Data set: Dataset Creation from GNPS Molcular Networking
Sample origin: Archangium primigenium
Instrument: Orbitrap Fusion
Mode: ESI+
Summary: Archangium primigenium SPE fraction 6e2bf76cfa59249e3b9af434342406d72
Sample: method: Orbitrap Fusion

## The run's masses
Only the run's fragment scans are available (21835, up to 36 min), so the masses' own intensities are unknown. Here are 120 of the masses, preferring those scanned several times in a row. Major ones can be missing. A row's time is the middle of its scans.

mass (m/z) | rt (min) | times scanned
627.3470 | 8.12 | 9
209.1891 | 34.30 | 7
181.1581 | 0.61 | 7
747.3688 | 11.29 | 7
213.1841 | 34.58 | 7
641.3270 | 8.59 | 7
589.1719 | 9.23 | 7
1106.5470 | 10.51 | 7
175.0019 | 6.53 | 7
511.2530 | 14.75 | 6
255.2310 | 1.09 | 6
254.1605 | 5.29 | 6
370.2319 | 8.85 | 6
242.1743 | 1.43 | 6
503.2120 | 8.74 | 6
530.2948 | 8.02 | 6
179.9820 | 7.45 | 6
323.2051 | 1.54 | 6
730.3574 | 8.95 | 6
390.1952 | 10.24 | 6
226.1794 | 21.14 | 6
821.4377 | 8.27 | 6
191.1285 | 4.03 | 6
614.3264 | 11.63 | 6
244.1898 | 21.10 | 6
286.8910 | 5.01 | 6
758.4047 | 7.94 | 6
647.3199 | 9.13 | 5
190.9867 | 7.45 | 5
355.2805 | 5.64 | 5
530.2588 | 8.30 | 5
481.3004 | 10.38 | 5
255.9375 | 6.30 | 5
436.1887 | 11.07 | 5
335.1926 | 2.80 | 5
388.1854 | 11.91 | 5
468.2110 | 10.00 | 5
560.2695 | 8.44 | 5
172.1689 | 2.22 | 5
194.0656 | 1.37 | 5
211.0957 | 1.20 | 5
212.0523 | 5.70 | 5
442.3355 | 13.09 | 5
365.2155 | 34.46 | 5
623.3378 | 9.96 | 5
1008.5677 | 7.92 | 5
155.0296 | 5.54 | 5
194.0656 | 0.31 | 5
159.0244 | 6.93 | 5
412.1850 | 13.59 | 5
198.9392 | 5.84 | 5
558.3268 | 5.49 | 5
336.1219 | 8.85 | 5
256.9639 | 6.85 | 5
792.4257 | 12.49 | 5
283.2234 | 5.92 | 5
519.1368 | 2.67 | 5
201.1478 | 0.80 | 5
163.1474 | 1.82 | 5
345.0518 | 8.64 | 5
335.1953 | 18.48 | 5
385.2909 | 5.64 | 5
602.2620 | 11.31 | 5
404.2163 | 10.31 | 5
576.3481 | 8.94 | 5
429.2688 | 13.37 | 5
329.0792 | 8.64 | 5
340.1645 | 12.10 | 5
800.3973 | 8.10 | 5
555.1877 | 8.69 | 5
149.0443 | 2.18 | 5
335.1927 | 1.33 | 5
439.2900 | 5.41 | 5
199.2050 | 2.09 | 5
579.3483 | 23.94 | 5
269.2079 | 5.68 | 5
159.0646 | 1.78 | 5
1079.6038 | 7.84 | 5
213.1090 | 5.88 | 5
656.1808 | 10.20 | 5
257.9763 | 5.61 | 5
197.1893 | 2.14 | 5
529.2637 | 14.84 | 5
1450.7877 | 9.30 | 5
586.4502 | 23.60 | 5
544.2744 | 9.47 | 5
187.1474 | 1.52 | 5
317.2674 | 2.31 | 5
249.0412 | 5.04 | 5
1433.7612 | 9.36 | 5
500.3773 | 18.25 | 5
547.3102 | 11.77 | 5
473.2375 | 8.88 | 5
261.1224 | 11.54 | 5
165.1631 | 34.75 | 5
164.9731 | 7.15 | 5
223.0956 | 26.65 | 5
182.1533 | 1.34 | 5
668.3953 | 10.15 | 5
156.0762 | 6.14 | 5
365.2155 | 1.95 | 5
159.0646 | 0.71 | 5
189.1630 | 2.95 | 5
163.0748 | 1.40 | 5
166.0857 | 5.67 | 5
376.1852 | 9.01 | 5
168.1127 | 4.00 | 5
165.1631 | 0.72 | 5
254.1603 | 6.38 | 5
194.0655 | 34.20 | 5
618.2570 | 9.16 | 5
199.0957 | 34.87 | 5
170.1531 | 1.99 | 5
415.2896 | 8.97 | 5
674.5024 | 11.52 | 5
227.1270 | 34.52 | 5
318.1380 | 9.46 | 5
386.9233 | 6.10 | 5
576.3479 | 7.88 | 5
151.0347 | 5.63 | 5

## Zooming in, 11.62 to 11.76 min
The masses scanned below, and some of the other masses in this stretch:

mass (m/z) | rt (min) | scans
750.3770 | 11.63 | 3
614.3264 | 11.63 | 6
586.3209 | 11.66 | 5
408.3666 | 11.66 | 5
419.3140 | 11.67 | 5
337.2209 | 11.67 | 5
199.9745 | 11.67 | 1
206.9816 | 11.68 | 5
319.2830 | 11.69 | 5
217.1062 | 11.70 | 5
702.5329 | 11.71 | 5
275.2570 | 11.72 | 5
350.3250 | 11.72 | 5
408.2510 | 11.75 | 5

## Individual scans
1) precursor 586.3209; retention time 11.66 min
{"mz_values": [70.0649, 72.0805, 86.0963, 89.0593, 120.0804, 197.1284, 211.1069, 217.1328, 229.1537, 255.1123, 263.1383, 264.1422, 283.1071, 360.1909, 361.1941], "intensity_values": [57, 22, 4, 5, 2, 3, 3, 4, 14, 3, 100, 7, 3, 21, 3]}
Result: C30H44N5O7+; most likely C30H43N5O7 as [M+H]+. No structure assigned. (p = 0.99).
Annotated peaks:
- 360.1909 C19H26N3O4+
- 263.1383 C14H19N2O3+
- 229.1537 C11H21N2O3+
- 72.0805 C4H10N+
- 70.0649 C4H8N+

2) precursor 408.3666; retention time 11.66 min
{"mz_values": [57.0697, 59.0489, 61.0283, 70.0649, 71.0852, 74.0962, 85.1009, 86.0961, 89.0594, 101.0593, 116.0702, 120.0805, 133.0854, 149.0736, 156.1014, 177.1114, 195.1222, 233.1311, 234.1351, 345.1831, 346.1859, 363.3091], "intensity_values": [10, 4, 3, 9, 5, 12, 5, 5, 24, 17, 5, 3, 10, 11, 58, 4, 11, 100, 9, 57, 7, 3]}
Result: Best ion formula, uncertain: C22H50NO5+. Much of the strong signal is not assigned to this ion.

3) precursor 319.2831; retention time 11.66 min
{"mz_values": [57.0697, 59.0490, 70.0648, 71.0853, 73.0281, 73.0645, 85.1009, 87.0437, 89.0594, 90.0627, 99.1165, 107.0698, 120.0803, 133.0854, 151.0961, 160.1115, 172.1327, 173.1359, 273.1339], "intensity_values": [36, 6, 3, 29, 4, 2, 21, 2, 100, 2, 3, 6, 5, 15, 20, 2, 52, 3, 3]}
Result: Likely Triethylene Glycol Monododecyl Ether, CCCCCCCCCCCCOCCOCCOCCO or a close isomer (C18H38O4, [M+H]+). (p = 0.74). Class: Organooxygen compounds.
Annotated peaks:
- 151.0961 C6H15O4+
- 107.0698 C4H11O3+
- 85.1009 C6H13+
- 71.0853 C5H11+
- 59.0490 C3H7O+
- 57.0697 C4H9+

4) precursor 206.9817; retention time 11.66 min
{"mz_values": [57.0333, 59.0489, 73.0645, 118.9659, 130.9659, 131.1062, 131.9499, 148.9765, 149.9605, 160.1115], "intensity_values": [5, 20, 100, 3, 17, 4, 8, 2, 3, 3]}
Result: No formula scored well. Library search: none.

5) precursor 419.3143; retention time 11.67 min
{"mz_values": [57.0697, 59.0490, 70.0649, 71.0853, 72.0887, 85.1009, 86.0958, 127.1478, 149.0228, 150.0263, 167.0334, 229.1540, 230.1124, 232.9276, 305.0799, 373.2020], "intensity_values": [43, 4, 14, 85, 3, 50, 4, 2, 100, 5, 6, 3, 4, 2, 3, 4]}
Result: Fragments with one fitting formula: 85.1009 C6H13+, 71.0853 C5H11+, 70.0649 C4H8N+, 57.0697 C4H9+. No formula scored well. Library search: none.

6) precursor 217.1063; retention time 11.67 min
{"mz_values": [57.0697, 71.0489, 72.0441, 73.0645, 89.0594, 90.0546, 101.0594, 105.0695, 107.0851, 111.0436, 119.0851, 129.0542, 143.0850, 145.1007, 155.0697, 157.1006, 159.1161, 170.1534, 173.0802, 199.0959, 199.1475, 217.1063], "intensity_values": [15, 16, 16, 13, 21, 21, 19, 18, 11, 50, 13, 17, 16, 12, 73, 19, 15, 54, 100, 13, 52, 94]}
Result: Tentatively Lactone G (AA-DEG), O=C1CCCCC(=O)OCCOCCO1 or a related isomer (C10H16O5, [M+H]+). (p = 0.53).
Structure candidates for C10H16O5 [M+H]+, most likely first:
- Lactone G (AA-DEG), O=C1CCCCC(=O)OCCOCCO1 25%
- something else 75%
Annotated peaks:
- 217.1063 C10H17O5+ precursor
- 199.0959 C10H15O4+
- 173.0802 C8H13O4+
- 155.0697 C8H11O3+
- 129.0542 C6H9O3+
- 119.0851 C9H11+
- 111.0436 C6H7O2+
- 107.0851 C8H11+
- 105.0695 C8H9+
- 101.0594 C5H9O2+
- 89.0594 C4H9O2+
- 73.0645 C4H9O+
- 71.0489 C4H7O+
- 57.0697 C4H9+

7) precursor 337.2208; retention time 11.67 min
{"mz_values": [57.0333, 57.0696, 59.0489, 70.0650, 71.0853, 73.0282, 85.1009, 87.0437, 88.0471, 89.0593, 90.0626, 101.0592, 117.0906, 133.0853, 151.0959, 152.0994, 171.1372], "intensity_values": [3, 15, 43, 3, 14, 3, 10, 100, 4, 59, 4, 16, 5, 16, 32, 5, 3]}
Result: C16H33O7+; most likely C16H32O7 as [M+H]+. No structure assigned. (p = 0.88).
Annotated peaks:
- 151.0959 C6H15O4+
- 133.0853 C6H13O3+
- 117.0906 C6H13O2+
- 101.0592 C5H9O2+
- 89.0593 C4H9O2+
- 87.0437 C4H7O2+
- 85.1009 C6H13+
- 71.0853 C5H11+
- 59.0489 C3H7O+
- 57.0696 C4H9+

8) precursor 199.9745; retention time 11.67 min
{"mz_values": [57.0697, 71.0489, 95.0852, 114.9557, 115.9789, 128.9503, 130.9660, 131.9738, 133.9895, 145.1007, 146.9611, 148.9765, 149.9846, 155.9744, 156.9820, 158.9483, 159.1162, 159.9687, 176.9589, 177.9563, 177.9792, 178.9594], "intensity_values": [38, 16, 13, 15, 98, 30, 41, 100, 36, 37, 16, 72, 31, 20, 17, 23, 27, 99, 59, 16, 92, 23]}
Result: Likely inorganic or metal-containing ion. (p = 0.80)

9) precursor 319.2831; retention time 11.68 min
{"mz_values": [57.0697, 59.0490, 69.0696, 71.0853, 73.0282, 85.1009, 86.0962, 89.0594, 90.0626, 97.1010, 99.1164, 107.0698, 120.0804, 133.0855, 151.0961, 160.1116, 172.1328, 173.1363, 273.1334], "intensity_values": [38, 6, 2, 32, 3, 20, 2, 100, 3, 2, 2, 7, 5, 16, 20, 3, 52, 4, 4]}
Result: Likely Triethylene Glycol Monododecyl Ether, CCCCCCCCCCCCOCCOCCOCCO or a close isomer (C18H38O4, [M+H]+). (p = 0.74). Class: Organooxygen compounds.
Annotated peaks:
- 151.0961 C6H15O4+
- 107.0698 C4H11O3+
- 85.1009 C6H13+
- 71.0853 C5H11+
- 59.0490 C3H7O+
- 57.0697 C4H9+

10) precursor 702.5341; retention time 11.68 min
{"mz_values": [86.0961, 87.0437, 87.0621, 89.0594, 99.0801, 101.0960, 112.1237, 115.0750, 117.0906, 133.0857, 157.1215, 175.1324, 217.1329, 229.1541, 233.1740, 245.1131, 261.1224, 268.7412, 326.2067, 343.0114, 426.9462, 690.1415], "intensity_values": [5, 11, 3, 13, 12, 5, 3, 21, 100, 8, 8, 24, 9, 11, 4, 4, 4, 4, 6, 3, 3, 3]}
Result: C35H76NO12+; most likely C35H72O12 as [M+NH4]+. No structure assigned. (p = 0.81).
Annotated peaks:
- 175.1324 C9H19O3+
- 157.1215 C9H17O2+
- 133.0857 C6H13O3+
- 117.0906 C6H13O2+
- 115.0750 C6H11O2+
- 101.0960 C6H13O+
- 99.0801 C6H11O+
- 89.0594 C4H9O2+
- 87.0437 C4H7O2+

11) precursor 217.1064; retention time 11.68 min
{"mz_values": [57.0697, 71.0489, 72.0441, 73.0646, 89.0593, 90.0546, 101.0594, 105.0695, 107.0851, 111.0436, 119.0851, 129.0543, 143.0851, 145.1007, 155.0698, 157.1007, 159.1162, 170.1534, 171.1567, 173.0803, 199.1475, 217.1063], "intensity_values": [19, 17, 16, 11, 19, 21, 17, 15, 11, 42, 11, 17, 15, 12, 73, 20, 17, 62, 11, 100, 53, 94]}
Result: Tentatively Lactone G (AA-DEG), O=C1CCCCC(=O)OCCOCCO1 or a related isomer (C10H16O5, [M+H]+). (p = 0.53).
Structure candidates for C10H16O5 [M+H]+, most likely first:
- Lactone G (AA-DEG), O=C1CCCCC(=O)OCCOCCO1 25%
- something else 75%
Annotated peaks:
- 217.1063 C10H17O5+ precursor
- 173.0803 C8H13O4+
- 155.0698 C8H11O3+
- 129.0543 C6H9O3+
- 119.0851 C9H11+
- 111.0436 C6H7O2+
- 107.0851 C8H11+
- 105.0695 C8H9+
- 101.0594 C5H9O2+
- 89.0593 C4H9O2+
- 73.0646 C4H9O+
- 71.0489 C4H7O+
- 57.0697 C4H9+

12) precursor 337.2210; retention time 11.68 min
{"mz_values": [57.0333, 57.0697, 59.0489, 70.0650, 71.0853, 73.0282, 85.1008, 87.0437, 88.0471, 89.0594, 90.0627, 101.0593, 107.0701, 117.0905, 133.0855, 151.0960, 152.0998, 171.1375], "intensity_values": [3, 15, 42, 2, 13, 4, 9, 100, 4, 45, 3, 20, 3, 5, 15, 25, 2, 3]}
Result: C16H33O7+; most likely C16H32O7 as [M+H]+. No structure assigned. (p = 0.88).
Annotated peaks:
- 151.0960 C6H15O4+
- 133.0855 C6H13O3+
- 117.0905 C6H13O2+
- 101.0593 C5H9O2+
- 89.0594 C4H9O2+
- 87.0437 C4H7O2+
- 85.1008 C6H13+
- 73.0282 C3H5O2+
- 71.0853 C5H11+
- 59.0489 C3H7O+
- 57.0697 C4H9+

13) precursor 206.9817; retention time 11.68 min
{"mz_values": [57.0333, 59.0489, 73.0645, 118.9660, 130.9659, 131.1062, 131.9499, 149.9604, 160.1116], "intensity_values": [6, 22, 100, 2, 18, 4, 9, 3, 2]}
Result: No formula scored well. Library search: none.

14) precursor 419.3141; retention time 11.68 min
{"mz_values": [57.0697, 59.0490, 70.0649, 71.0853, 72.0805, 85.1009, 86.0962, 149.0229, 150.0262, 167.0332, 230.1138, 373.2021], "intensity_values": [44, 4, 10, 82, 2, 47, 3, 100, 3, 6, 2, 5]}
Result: Tentative formulas, best first: C26H43O4+ 0.64. Top candidate: [M+H]+ of C26H42O4. If C26H43O4+: assigned product ions: 167.0332 C8H7O4+, 149.0229 C8H5O3+, 85.1009 C6H13+, 71.0853 C5H11+, 57.0697 C4H9+. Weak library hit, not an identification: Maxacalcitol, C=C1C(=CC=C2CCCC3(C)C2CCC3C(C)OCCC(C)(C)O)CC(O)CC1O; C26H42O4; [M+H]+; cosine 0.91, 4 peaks.

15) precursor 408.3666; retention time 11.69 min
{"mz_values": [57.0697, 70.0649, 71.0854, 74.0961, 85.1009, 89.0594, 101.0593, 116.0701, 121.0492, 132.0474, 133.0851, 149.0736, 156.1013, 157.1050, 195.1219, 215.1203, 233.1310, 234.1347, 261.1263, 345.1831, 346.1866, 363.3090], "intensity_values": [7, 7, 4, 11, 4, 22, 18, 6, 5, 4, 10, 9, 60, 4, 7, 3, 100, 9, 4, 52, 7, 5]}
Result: Best ion formula, uncertain: C22H50NO5+. Much of the strong signal is not assigned to this ion.

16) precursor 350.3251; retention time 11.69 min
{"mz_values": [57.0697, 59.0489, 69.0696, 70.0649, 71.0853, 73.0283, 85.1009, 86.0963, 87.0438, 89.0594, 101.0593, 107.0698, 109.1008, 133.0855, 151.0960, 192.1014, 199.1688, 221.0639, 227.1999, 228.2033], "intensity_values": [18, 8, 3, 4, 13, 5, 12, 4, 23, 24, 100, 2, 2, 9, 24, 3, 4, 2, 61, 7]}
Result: C19H44NO4+; most likely C19H40O4 as [M+NH4]+. No structure assigned. (p = 0.88).
Structure candidates for C19H40O4 [M+NH4]+, most likely first:
- 2-[2-(2-tridecoxyethoxy)ethoxy]ethanol, CCCCCCCCCCCCCOCCOCCOCCO 45%
- 2-[2-[2-(11-methyldodecoxy)ethoxy]ethoxy]ethanol, CC(C)CCCCCCCCCCOCCOCCOCCO 5%
- something else 50%
Annotated peaks:
- 151.0960 C6H15O4+
- 101.0593 C5H9O2+
- 87.0438 C4H7O2+
- 85.1009 C6H13+
- 73.0283 C3H5O2+
- 71.0853 C5H11+
- 59.0489 C3H7O+
- 57.0697 C4H9+

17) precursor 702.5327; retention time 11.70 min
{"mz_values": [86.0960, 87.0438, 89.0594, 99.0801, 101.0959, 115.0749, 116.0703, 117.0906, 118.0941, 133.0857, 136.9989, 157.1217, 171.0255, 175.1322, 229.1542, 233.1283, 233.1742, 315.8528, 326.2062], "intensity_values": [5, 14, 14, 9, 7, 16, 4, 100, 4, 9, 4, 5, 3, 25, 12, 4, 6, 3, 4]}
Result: C35H76NO12+; most likely C35H72O12 as [M+NH4]+. No structure assigned. (p = 0.82). Class: Organooxygen compounds.
Annotated peaks:
- 233.1742 C12H25O4+
- 175.1322 C9H19O3+
- 157.1217 C9H17O2+
- 133.0857 C6H13O3+
- 117.0906 C6H13O2+
- 115.0749 C6H11O2+
- 101.0959 C6H13O+
- 99.0801 C6H11O+
- 89.0594 C4H9O2+
- 87.0438 C4H7O2+

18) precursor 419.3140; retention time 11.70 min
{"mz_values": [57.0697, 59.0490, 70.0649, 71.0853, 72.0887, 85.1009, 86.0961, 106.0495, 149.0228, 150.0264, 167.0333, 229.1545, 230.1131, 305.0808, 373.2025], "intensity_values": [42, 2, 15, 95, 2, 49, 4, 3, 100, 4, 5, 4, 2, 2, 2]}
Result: Fragments with one fitting formula: 85.1009 C6H13+, 71.0853 C5H11+, 70.0649 C4H8N+, 57.0697 C4H9+. Commonly read as 70.0649 (proline immonium), though other structures fit. No formula scored well. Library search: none.

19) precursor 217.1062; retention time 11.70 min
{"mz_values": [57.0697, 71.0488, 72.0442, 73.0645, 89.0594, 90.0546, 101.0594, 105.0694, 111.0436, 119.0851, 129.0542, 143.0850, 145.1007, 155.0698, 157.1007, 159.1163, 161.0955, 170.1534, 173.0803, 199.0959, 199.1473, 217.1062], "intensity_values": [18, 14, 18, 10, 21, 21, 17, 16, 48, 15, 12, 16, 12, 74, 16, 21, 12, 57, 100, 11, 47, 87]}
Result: Best ion formula, uncertain: C10H17O5+. (p = 0.63).
Structure candidates for C10H16O5 [M+H]+, most likely first:
- Lactone G (AA-DEG), O=C1CCCCC(=O)OCCOCCO1 13%
- something else 87%
Annotated peaks:
- 217.1062 C10H17O5+ precursor
- 199.0959 C10H15O4+
- 173.0803 C8H13O4+
- 155.0698 C8H11O3+
- 129.0542 C6H9O3+
- 119.0851 C9H11+
- 111.0436 C6H7O2+
- 105.0694 C8H9+
- 101.0594 C5H9O2+
- 89.0594 C4H9O2+
- 73.0645 C4H9O+
- 71.0488 C4H7O+
- 57.0697 C4H9+

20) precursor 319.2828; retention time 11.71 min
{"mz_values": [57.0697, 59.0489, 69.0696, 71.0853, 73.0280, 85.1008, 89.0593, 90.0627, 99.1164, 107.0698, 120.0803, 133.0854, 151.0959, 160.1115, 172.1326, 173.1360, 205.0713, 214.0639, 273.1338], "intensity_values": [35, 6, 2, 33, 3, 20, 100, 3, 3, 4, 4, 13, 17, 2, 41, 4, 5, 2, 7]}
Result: Likely Triethylene Glycol Monododecyl Ether, CCCCCCCCCCCCOCCOCCOCCO or a close isomer (C18H38O4, [M+H]+). (p = 0.75). Class: Organooxygen compounds.
Annotated peaks:
- 151.0959 C6H15O4+
- 107.0698 C4H11O3+
- 85.1008 C6H13+
- 71.0853 C5H11+
- 59.0489 C3H7O+
- 57.0697 C4H9+

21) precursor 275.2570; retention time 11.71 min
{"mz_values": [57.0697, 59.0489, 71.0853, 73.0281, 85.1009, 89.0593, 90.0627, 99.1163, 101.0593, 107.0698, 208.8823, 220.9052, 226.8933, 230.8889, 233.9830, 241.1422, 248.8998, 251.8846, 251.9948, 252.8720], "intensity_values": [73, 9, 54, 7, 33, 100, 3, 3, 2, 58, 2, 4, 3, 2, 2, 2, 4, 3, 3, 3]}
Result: Likely 2-(2-dodecoxyethoxy)ethanol, CCCCCCCCCCCCOCCOCCO or a close isomer (C16H34O3, [M+H]+). (p = 0.77).
Annotated peaks:
- 107.0698 C4H11O3+
- 85.1009 C6H13+
- 73.0281 C3H5O2+
- 71.0853 C5H11+
- 59.0489 C3H7O+
- 57.0697 C4H9+

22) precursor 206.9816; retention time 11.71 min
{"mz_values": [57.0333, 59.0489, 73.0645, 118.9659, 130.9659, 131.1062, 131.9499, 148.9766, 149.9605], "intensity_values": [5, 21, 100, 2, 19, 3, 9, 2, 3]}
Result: No formula scored well. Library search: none.

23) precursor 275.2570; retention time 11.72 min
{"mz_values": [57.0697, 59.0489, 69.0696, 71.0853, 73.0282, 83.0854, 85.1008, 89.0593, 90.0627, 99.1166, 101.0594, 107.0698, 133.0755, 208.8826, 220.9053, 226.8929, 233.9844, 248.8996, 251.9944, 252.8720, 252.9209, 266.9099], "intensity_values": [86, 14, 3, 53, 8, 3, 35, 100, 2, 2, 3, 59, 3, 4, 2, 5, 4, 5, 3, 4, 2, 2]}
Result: Likely 2-(2-dodecoxyethoxy)ethanol, CCCCCCCCCCCCOCCOCCO or a close isomer (C16H34O3, [M+H]+). (p = 0.77). Class: Organooxygen compounds.
Annotated peaks:
- 107.0698 C4H11O3+
- 85.1008 C6H13+
- 73.0282 C3H5O2+
- 71.0853 C5H11+
- 59.0489 C3H7O+
- 57.0697 C4H9+

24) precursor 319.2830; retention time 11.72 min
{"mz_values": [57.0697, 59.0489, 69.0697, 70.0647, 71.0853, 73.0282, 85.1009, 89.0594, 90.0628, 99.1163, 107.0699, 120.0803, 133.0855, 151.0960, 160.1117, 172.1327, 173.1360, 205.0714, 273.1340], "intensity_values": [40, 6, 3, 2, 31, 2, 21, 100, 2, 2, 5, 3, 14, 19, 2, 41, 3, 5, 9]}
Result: Likely Triethylene Glycol Monododecyl Ether, CCCCCCCCCCCCOCCOCCOCCO or a close isomer (C18H38O4, [M+H]+). (p = 0.75).
Annotated peaks:
- 151.0960 C6H15O4+
- 107.0699 C4H11O3+
- 85.1009 C6H13+
- 71.0853 C5H11+
- 59.0489 C3H7O+
- 57.0697 C4H9+

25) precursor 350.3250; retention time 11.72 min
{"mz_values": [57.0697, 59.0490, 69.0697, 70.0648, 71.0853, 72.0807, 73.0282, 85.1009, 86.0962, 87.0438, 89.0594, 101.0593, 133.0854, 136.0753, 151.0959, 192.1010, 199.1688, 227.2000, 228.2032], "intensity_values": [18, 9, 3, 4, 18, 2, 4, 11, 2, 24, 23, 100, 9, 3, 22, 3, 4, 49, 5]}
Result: C19H44NO4+; most likely C19H40O4 as [M+NH4]+. No structure assigned. (p = 0.88).
Structure candidates for C19H40O4 [M+NH4]+, most likely first:
- 2-[2-(2-tridecoxyethoxy)ethoxy]ethanol, CCCCCCCCCCCCCOCCOCCOCCO 45%
- 2-[2-[2-(11-methyldodecoxy)ethoxy]ethoxy]ethanol, CC(C)CCCCCCCCCCOCCOCCOCCO 5%
- something else 50%
Annotated peaks:
- 151.0959 C6H15O4+
- 101.0593 C5H9O2+
- 87.0438 C4H7O2+
- 85.1009 C6H13+
- 73.0282 C3H5O2+
- 71.0853 C5H11+
- 59.0490 C3H7O+
- 57.0697 C4H9+

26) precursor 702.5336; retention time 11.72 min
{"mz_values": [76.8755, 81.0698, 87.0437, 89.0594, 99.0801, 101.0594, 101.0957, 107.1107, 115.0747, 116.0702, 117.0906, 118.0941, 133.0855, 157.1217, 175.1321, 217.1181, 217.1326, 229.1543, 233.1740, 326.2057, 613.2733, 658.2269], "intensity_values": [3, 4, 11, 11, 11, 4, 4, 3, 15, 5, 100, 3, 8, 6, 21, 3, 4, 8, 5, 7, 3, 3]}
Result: C35H76NO12+; most likely C35H72O12 as [M+NH4]+. No structure assigned. (p = 0.81). Class: Organooxygen compounds.
Annotated peaks:
- 233.1740 C12H25O4+
- 175.1321 C9H19O3+
- 157.1217 C9H17O2+
- 133.0855 C6H13O3+
- 117.0906 C6H13O2+
- 115.0747 C6H11O2+
- 99.0801 C6H11O+
- 89.0594 C4H9O2+
- 87.0437 C4H7O2+

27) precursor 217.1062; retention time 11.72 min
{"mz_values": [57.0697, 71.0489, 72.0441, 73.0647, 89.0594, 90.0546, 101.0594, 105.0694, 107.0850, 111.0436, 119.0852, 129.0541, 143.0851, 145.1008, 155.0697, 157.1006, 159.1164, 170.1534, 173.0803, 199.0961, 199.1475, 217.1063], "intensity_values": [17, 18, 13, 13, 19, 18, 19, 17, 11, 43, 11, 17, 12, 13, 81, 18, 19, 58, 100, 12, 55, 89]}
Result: Tentatively Lactone G (AA-DEG), O=C1CCCCC(=O)OCCOCCO1 or a related isomer (C10H16O5, [M+H]+). (p = 0.53).
Structure candidates for C10H16O5 [M+H]+, most likely first:
- Lactone G (AA-DEG), O=C1CCCCC(=O)OCCOCCO1 25%
- something else 75%
Annotated peaks:
- 217.1063 C10H17O5+ precursor
- 199.0961 C10H15O4+
- 173.0803 C8H13O4+
- 155.0697 C8H11O3+
- 129.0541 C6H9O3+
- 119.0852 C9H11+
- 111.0436 C6H7O2+
- 107.0850 C8H11+
- 105.0694 C8H9+
- 101.0594 C5H9O2+
- 89.0594 C4H9O2+
- 73.0647 C4H9O+
- 71.0489 C4H7O+
- 57.0697 C4H9+

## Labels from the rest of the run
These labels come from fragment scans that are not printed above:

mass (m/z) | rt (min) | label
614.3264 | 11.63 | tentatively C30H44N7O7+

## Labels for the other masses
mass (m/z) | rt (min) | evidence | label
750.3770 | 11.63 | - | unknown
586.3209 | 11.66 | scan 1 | probably C30H43N5O7 [M+H]+
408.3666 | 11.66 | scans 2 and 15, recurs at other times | tentatively C22H50NO5+ (the spectrum may be mixed) (perhaps background, or a peak's tail)
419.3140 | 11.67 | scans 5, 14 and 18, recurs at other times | unknown (perhaps background, or a peak's tail)
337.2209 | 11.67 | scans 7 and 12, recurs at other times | probably C16H32O7 [M+H]+ (perhaps background, or a peak's tail)
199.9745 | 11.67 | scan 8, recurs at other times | probably an inorganic or metal-containing ion (perhaps background, or a peak's tail)
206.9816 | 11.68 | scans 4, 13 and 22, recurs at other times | unknown (perhaps background, or a peak's tail)
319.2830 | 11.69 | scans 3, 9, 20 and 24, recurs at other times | likely Triethylene Glycol Monododecyl Ether or an isomer, C18H38O4 [M+H]+, usually a lab contaminant (perhaps background, or a peak's tail)
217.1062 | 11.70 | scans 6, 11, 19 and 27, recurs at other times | tentatively Lactone G (AA-DEG) or an isomer, C10H16O5 [M+H]+, usually a lab contaminant (perhaps background, or a peak's tail)
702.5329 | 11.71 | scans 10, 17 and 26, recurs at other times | probably C35H72O12 [M+NH4]+ (perhaps background, or a peak's tail)
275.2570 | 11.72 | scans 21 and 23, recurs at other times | likely 2-(2-dodecoxyethoxy)ethanol or an isomer, C16H34O3 [M+H]+, usually a lab contaminant (perhaps background, or a peak's tail)
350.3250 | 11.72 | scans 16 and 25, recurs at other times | probably C19H40O4 [M+NH4]+ (perhaps background, or a peak's tail)
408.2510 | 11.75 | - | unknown